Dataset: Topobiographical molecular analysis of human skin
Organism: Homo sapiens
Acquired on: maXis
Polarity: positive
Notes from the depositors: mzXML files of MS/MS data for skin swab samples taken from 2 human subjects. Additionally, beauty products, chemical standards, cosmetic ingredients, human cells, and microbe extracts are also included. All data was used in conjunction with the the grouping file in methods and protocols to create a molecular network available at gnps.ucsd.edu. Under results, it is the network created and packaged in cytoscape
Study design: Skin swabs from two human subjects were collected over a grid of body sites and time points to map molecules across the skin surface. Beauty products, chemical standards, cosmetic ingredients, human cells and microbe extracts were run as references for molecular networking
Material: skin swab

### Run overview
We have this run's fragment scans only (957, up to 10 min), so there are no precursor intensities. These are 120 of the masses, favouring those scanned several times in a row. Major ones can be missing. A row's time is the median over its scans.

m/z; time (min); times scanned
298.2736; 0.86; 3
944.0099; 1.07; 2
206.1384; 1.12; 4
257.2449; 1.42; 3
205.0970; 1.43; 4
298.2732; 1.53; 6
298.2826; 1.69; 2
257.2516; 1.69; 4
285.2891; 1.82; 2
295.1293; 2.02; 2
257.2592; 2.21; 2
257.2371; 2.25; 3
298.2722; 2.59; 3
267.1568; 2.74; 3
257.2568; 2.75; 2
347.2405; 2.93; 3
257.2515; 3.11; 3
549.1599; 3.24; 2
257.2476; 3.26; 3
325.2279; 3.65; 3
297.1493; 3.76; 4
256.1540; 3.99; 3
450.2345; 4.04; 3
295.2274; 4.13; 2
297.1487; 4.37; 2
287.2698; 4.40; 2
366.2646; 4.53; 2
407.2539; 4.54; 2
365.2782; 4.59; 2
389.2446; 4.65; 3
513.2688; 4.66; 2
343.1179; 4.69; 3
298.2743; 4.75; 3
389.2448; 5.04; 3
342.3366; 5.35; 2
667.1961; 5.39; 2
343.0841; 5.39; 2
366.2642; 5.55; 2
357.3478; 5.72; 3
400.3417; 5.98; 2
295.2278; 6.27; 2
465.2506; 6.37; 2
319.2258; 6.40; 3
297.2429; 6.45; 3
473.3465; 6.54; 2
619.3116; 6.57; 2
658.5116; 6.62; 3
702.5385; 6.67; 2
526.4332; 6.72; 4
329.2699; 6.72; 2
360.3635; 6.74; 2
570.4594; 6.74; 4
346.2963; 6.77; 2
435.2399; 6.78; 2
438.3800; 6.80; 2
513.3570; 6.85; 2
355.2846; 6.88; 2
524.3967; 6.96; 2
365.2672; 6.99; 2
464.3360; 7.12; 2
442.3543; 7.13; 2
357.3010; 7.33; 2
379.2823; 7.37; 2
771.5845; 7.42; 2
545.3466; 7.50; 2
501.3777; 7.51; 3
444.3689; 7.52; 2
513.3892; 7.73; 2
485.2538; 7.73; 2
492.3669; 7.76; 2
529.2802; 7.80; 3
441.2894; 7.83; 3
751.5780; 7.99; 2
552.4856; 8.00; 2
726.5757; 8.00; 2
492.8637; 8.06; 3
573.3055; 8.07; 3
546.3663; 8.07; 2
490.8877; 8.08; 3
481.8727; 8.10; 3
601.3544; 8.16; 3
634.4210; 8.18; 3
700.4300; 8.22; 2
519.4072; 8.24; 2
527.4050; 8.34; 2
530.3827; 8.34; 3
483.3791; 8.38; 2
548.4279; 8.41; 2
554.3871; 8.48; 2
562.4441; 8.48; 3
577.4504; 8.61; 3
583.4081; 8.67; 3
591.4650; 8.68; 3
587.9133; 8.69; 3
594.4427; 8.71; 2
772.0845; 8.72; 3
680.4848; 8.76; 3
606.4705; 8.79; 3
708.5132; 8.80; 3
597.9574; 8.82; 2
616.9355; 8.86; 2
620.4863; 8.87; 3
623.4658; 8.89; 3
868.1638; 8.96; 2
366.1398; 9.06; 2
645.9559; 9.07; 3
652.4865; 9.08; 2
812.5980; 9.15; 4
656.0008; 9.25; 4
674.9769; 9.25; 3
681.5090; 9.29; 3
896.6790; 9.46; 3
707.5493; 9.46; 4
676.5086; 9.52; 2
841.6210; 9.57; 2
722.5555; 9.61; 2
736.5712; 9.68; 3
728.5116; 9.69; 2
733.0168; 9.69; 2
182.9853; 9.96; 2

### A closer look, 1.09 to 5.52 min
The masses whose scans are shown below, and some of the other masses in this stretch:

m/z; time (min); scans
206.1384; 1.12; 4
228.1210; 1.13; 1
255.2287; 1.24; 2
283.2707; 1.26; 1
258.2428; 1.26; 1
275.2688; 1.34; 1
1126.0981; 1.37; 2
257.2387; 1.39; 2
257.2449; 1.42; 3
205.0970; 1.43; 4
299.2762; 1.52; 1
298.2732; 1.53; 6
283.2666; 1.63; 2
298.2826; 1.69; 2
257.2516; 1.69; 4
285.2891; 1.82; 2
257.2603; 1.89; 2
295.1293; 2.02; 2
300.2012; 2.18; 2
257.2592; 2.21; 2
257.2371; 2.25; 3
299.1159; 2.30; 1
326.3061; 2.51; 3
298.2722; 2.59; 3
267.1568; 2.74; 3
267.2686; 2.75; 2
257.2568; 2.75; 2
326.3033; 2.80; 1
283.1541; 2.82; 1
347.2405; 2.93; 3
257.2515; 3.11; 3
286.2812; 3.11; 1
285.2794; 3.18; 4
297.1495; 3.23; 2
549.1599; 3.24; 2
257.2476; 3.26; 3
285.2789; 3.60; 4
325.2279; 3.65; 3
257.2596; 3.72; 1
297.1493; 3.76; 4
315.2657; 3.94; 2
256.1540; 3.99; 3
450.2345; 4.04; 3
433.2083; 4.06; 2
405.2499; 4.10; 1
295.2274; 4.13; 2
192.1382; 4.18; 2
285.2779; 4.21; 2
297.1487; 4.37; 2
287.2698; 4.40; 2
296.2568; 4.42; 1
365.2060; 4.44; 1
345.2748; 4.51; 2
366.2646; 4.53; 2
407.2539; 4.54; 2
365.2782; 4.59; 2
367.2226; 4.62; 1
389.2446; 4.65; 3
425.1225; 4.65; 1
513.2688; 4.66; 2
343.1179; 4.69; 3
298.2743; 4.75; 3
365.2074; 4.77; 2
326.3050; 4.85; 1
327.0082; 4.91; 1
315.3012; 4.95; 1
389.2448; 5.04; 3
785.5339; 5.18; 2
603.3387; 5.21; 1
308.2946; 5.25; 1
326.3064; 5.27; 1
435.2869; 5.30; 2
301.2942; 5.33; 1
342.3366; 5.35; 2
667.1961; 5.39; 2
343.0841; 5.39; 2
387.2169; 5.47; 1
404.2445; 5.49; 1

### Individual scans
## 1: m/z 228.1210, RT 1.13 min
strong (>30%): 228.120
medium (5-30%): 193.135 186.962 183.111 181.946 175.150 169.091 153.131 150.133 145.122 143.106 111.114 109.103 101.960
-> Composition C9H19NNaO4+; not identified further. This ion alone may not settle the call.

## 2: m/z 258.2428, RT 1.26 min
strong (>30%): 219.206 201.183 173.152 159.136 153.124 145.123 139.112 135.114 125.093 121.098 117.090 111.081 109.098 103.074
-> Ion formula probably C15H32NO2+.
Peak formulas, by exact mass: 103.074: C5H11O2+ loss of C10H21N | 111.081: C7H11O+ | 117.090: C6H13O2+ loss of C9H19N | 139.112: C9H15O+ | 145.123: C8H17O2+ loss of C7H15N | 159.136: C9H19O2+ loss of C6H13N | 173.152: C10H21O2+ loss of C5H11N | 201.183: C12H25O2+ loss of C3H7N

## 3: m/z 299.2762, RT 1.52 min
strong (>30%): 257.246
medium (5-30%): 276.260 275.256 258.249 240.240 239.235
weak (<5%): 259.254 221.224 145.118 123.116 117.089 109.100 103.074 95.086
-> Ion formula probably C18H36NO2+. What was isolated is the M+1 isotope of that ion.

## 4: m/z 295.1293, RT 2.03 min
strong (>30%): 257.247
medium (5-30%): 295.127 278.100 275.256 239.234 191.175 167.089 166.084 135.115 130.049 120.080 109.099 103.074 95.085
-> Composition C14H19N2O5+; not identified further. A better scan would help confirm this. Some main peaks are unassigned, so the spectrum may be mixed.

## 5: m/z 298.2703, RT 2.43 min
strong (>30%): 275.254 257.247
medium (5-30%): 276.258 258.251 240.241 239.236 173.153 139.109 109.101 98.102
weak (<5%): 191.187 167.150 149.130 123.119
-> Composition C18H36NO2+; not identified further.
Peak formulas, by exact mass: 109.101: C8H13+ loss of C10H23NO2 | 139.109: C9H15O+ loss of C9H21NO | 173.153: C10H21O2+ loss of C8H15N | 239.236: C16H31O+ loss of C2H5NO | 257.247: C16H33O2+ loss of C2H3N

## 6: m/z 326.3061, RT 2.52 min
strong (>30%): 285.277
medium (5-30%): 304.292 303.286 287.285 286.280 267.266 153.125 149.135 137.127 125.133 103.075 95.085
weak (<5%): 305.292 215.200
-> Composition C20H40NO2+; not identified further.
Peak formulas, by exact mass: 95.085: C7H11+ | 103.075: C5H11O2+ | 125.133: C9H17+ | 153.125: C10H17O+ loss of C10H23NO | 215.200: C13H27O2+ loss of C7H13N | 267.266: C18H35O+ loss of C2H5NO | 285.277: C18H37O2+ loss of C2H3N

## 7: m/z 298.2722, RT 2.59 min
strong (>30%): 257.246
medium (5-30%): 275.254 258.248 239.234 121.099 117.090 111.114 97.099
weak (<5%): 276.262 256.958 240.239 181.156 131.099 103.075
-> Composition C18H36NO2+; not identified further.
Peak formulas, by exact mass: 97.099: C7H13+ | 117.090: C6H13O2+ loss of C12H23N | 121.099: C9H13+ | 181.156: C12H21O+ loss of C6H15NO | 239.234: C16H31O+ loss of C2H5NO | 257.246: C16H33O2+ loss of C2H3N

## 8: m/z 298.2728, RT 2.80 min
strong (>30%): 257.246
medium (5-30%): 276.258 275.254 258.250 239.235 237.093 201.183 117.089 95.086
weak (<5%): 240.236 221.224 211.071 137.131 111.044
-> Composition C18H36NO2+; not identified further.
Peak formulas, by exact mass: 95.086: C7H11+ | 111.044: C6H7O2+ | 117.089: C6H13O2+ loss of C12H23N | 137.131: C10H17+ loss of C8H19NO2 | 201.183: C12H25O2+ loss of C6H11N | 221.224: C16H29+ loss of C2H7NO2 | 239.235: C16H31O+ loss of C2H5NO | 257.246: C16H33O2+ loss of C2H3N

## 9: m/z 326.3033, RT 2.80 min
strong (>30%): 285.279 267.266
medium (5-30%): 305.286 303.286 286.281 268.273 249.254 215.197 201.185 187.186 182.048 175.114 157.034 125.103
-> Ion formula probably C20H40NO2+.
Peak formulas, by exact mass: 201.185: C12H25O2+ loss of C8H15N | 215.197: C13H27O2+ loss of C7H13N | 249.254: C18H33+ loss of C2H7NO2 | 267.266: C18H35O+ loss of C2H5NO | 285.279: C18H37O2+ loss of C2H3N

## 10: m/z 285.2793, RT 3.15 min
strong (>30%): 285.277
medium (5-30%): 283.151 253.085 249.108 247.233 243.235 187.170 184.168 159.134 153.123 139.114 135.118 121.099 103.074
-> Ion formula probably C18H37O2+. Some main peaks are unassigned, so the spectrum may be mixed.

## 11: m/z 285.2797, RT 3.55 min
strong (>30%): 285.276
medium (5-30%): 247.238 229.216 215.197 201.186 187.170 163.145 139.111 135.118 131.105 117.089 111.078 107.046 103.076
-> Composition C18H37O2+; not identified further. Class: Fatty Acyls.
Peak formulas, by exact mass: 103.076: C5H11O2+ loss of C13H26 | 111.078: C7H11O+ | 117.089: C6H13O2+ loss of C12H24 | 131.105: C7H15O2+ loss of C11H22 | 135.118: C10H15+ | 139.111: C9H15O+ | 187.170: C11H23O2+ loss of C7H14 | 215.197: C13H27O2+ loss of C5H10 | 229.216: C14H29O2+ loss of C4H8 | 285.276: C18H37O2+ (precursor)

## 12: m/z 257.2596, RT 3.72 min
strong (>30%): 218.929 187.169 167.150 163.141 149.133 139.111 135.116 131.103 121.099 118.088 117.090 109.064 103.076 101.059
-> Ion formula probably C15H33N2O+. A better scan would help confirm this.

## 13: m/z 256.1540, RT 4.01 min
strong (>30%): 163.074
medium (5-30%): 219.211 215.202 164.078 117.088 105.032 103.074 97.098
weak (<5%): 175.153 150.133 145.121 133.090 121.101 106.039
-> C13H22NO4+; most likely C13H18O4 as [M+NH4]+. No structure assigned. Class: Benzene and substituted derivatives.
Structure candidates for C13H18O4 [M+NH4]+, most likely first: 1-(1-hydroxypropan-2-yloxy)propan-2-yl benzoate, CC(CO)OCC(C)OC(=O)c1ccccc1 12% | 1-(2-hydroxypropoxy)propan-2-yl benzoate, CC(O)COCC(C)OC(=O)c1ccccc1 10% | 2-(2-hydroxypropoxy)propyl benzoate, CC(O)COC(C)COC(=O)c1ccccc1 8% | 2-(1-hydroxypropan-2-yloxy)propyl benzoate, CC(CO)OC(C)COC(=O)c1ccccc1 5% | none of these 65%
Peak formulas, by exact mass: 103.074: C5H11O2+ loss of C8H11NO2 | 105.032: C7H5O+ | 145.121: C8H17O2+ loss of C5H5NO2 | 163.074: C10H11O2+

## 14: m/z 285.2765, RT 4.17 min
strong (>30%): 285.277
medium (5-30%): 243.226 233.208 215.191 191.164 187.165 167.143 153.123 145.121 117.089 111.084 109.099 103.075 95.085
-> Ion formula probably C18H37O2+. A better scan would help confirm this.

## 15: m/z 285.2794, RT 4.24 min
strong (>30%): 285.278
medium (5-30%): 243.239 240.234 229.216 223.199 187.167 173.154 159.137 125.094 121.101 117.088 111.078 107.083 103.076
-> Ion formula probably C18H37O2+. A better scan would help confirm this.

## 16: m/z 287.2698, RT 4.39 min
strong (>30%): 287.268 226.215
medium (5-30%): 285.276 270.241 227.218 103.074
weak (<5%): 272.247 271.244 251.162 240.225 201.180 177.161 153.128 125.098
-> C16H35N2O2+; most likely C16H34N2O2 as [M+H]+. No structure assigned.
Structure candidates for C16H34N2O2 [M+H]+, most likely first: N-[2-(2-hydroxyethylamino)ethyl]dodecanamide, CCCCCCCCCCCC(=O)NCCNCCO 47% | N-(2-aminoethyl)-N-(2-hydroxyethyl)dodecanamide, CCCCCCCCCCCC(=O)N(CCN)CCO 5% | none of these 48%
Peak formulas, by exact mass: 103.074: C5H11O2+ loss of C11H24N2 | 226.215: C14H28NO+ loss of C2H7NO | 270.241: C16H32NO2+ loss of NH3 | 287.268: C16H35N2O2+ (precursor)

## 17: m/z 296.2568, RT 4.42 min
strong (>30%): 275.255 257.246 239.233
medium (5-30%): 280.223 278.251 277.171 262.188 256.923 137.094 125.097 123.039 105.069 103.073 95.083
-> Ion formula probably C18H34NO2+.
Peak formulas, by exact mass: 95.083: C7H11+ | 103.073: C5H11O2+ loss of C13H23N | 105.069: C8H9+ | 125.097: C8H13O+ loss of C10H21NO | 137.094: C9H13O+ loss of C9H21NO | 257.246: C16H33O2+ loss of C2HN | 280.223: C17H30NO2+ loss of CH4

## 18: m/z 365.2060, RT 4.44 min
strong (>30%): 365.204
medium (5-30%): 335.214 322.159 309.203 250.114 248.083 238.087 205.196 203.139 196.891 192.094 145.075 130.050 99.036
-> Ion formula probably C22H30NaO3+. This ion alone may not settle the call.

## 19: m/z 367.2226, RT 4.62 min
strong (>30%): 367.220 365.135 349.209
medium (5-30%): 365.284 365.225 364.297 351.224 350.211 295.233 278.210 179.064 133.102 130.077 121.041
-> Ion formula probably C22H32NaO3+. This ion alone may not settle the call. Some main peaks are unassigned, so the spectrum may be mixed.

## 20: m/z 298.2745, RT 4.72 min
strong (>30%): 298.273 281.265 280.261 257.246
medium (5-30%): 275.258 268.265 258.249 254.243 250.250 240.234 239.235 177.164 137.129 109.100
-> Composition C18H36NO2+; not identified further.
Peak formulas, by exact mass: 109.100: C8H13+ loss of C10H23NO2 | 239.235: C16H31O+ loss of C2H5NO | 250.250: C17H32N+ loss of CH4O2 | 254.243: C16H32NO+ loss of C2H4O | 257.246: C16H33O2+ loss of C2H3N | 268.265: C17H34NO+ loss of CH2O | 280.261: C18H34NO+ loss of H2O | 298.273: C18H36NO2+ (precursor)

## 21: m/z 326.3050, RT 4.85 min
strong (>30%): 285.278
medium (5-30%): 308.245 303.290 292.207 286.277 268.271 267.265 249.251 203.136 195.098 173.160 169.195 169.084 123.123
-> Ion formula probably C20H40NO2+.
Peak formulas, by exact mass: 169.195: C12H25+ loss of C8H15NO2 | 267.265: C18H35O+ loss of C2H5NO | 285.278: C18H37O2+ loss of C2H3N

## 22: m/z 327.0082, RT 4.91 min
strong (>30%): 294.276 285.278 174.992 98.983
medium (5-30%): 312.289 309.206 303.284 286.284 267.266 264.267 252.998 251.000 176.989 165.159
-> [M+H]+ of C9H18Cl3O4P; a weak lead is Tris(1-chloro-2-propyl)phosphate, CC(CCl)OP(=O)(OC(C)CCl)OC(C)CCl or something close to it. Some main peaks are unassigned, so the spectrum may be mixed.

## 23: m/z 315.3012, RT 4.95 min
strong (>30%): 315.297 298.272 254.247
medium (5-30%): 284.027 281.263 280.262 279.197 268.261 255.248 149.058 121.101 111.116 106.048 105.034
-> Ion formula probably C18H39N2O2+. A better scan would help confirm this.
Peak formulas, by exact mass: 111.116: C8H15+ | 121.101: C9H13+ | 254.247: C16H32NO+ loss of C2H7NO | 268.261: C17H34NO+ loss of CH5NO | 280.262: C18H34NO+ loss of H2O + NH3 | 298.272: C18H36NO2+ loss of NH3 | 315.297: C18H39N2O2+ (precursor)

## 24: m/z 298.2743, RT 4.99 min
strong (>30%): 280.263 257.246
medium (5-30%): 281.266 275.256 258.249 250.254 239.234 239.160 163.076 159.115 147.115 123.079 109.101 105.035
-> Composition C18H36NO2+; not identified further.
Peak formulas, by exact mass: 109.101: C8H13+ loss of C10H23NO2 | 123.079: C8H11O+ | 147.115: C11H15+ | 159.115: C12H15+ | 239.234: C16H31O+ loss of C2H5NO | 250.254: C17H32N+ loss of CH4O2 | 257.246: C16H33O2+ loss of C2H3N | 280.263: C18H34NO+ loss of H2O

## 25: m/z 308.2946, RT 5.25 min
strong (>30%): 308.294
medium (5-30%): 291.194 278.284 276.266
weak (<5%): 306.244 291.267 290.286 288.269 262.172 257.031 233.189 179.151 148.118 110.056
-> Ion formula probably C20H38NO+. May be an in-source fragment.

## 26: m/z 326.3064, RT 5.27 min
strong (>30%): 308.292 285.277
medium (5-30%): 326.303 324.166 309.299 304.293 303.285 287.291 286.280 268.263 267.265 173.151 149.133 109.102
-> Composition C20H40NO2+; not identified further.
Peak formulas, by exact mass: 109.102: C8H13+ | 149.133: C11H17+ | 173.151: C10H21O2+ loss of C10H19N | 267.265: C18H35O+ loss of C2H5NO | 268.263: C17H34NO+ loss of C3H6O | 285.277: C18H37O2+ loss of C2H3N | 287.291: C18H39O2+ loss of C2HN | 308.292: C20H38NO+ loss of H2O | 326.303: C20H40NO2+ (precursor)

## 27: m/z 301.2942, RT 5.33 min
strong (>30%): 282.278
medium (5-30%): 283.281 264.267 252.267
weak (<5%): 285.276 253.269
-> Ion formula probably C18H38NO2+. What was isolated is the M+1 isotope of that ion.

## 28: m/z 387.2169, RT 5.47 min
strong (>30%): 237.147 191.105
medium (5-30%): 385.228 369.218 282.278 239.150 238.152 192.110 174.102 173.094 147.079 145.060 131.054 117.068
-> Likely CCOCC(O)COc1ccc(C(C)(C)c2ccc(OCC3CO3)cc2)cc1 (C23H30O5, [M+H]+).
Structure candidates for C23H30O5 [M+H]+, most likely first: CCOCC(O)COc1ccc(C(C)(C)c2ccc(OCC3CO3)cc2)cc1 71% | none of these 29%
Peak formulas, by exact mass: 117.068: C9H9+ | 147.079: C10H11O+ | 173.094: C12H13O+ | 191.105: C12H15O2+ loss of C11H16O3 | 237.147: C14H21O3+ loss of C9H10O2

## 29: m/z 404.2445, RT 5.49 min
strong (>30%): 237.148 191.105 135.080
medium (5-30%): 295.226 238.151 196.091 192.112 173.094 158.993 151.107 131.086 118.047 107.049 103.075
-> Appears at about the same time as scan 28, and together they fit one molecule, C23H30O5, as [M+H]+ there and [M+NH4]+ here. So this ion is probably C23H34NO5+.
Peak formulas, by exact mass: 103.075: C5H11O2+ | 107.049: C7H7O+ | 131.086: C10H11+ | 135.080: C9H11O+ | 173.094: C12H13O+ | 191.105: C12H15O2+ | 237.148: C14H21O3+ loss of C9H13NO2 | 295.226: C18H31O3+ loss of C5H3NO2

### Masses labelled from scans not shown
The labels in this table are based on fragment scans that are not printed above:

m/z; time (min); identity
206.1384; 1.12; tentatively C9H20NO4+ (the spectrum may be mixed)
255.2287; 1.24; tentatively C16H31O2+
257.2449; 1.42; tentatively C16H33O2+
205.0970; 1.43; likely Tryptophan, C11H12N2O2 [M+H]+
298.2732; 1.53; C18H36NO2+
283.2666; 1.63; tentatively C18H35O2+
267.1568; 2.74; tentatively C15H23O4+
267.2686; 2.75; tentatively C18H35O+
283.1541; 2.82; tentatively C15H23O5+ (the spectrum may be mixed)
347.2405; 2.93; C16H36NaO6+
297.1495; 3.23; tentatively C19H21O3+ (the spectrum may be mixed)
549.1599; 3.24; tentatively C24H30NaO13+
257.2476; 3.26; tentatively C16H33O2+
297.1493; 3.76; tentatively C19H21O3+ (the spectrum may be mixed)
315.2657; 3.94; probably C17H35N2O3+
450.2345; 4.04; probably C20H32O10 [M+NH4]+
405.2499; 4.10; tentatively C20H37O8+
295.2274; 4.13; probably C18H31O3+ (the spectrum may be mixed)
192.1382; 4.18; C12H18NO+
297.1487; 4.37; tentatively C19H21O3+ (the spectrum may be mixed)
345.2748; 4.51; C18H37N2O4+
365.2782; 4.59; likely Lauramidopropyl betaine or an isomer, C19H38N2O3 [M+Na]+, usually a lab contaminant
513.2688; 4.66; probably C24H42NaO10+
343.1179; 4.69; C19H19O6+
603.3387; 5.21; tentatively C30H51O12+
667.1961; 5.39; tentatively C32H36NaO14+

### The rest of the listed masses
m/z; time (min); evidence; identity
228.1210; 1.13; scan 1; probably C9H19NNaO4+
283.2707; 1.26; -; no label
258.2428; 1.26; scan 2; tentatively C15H32NO2+
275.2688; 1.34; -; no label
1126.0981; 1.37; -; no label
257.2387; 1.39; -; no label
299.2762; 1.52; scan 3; perhaps an isotope peak of C18H36NO2+
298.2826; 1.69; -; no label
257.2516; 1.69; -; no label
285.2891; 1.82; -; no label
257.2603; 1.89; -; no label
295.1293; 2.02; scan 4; probably C14H19N2O5+ (the spectrum may be mixed)
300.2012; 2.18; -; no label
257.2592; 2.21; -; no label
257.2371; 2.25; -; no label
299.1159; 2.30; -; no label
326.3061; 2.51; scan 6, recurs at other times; C20H40NO2+ (perhaps background, or a peak's tail)
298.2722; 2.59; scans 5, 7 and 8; C18H36NO2+
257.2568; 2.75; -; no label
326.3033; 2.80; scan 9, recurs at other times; tentatively C20H40NO2+ (perhaps background, or a peak's tail)
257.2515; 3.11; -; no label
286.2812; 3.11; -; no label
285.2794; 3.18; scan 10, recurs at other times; tentatively C18H37O2+ (the spectrum may be mixed) (perhaps background, or a peak's tail)
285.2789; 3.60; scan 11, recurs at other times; C18H37O2+ (perhaps background, or a peak's tail)
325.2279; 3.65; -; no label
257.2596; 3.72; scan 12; tentatively C15H33N2O+
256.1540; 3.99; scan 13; probably C13H18O4 [M+NH4]+
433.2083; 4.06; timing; probably [M+H]+ of the molecule that gives 450.2345 (C20H32O10)
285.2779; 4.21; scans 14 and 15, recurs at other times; tentatively C18H37O2+ (perhaps background, or a peak's tail)
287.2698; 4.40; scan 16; probably C16H34N2O2 [M+H]+
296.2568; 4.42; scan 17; tentatively C18H34NO2+
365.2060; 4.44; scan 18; tentatively C22H30NaO3+
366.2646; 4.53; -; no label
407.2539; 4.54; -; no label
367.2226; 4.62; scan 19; tentatively C22H32NaO3+ (the spectrum may be mixed)
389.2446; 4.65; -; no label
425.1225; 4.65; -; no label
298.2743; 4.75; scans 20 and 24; C18H36NO2+
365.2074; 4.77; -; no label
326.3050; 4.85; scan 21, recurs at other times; tentatively C20H40NO2+ (perhaps background, or a peak's tail)
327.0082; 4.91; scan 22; tentatively Tris(1-chloro-2-propyl)phosphate or an isomer, C9H18Cl3O4P [M+H]+ (the spectrum may be mixed), usually a lab contaminant
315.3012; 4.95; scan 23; tentatively C18H39N2O2+
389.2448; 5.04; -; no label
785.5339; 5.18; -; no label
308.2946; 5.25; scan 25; tentatively C20H38NO+
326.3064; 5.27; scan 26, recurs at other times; C20H40NO2+ (perhaps background, or a peak's tail)
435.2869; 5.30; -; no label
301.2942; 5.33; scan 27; perhaps an isotope peak of C18H38NO2+
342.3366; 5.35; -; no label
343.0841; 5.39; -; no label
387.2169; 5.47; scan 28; likely CCOCC(O)COc1ccc(C(C)(C)c2ccc(OCC3CO3)cc2)cc1, C23H30O5 [M+H]+
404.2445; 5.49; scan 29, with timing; probably [M+NH4]+ of the molecule that gives 387.2169 (likely CCOCC(O)COc1ccc(C(C)(C)c2ccc(OCC3CO3)cc2)cc1)

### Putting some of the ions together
- At 4.04 min, 2 masses probably come from one molecule, C20H32O10: 450.2345 [M+NH4]+ and 433.2083 [M+H]+.
- At 5.47 min, 2 masses probably come from one molecule, likely CCOCC(O)COc1ccc(C(C)(C)c2ccc(OCC3CO3)cc2)cc1 (C23H30O5): 387.2169 [M+H]+ and 404.2445 [M+NH4]+.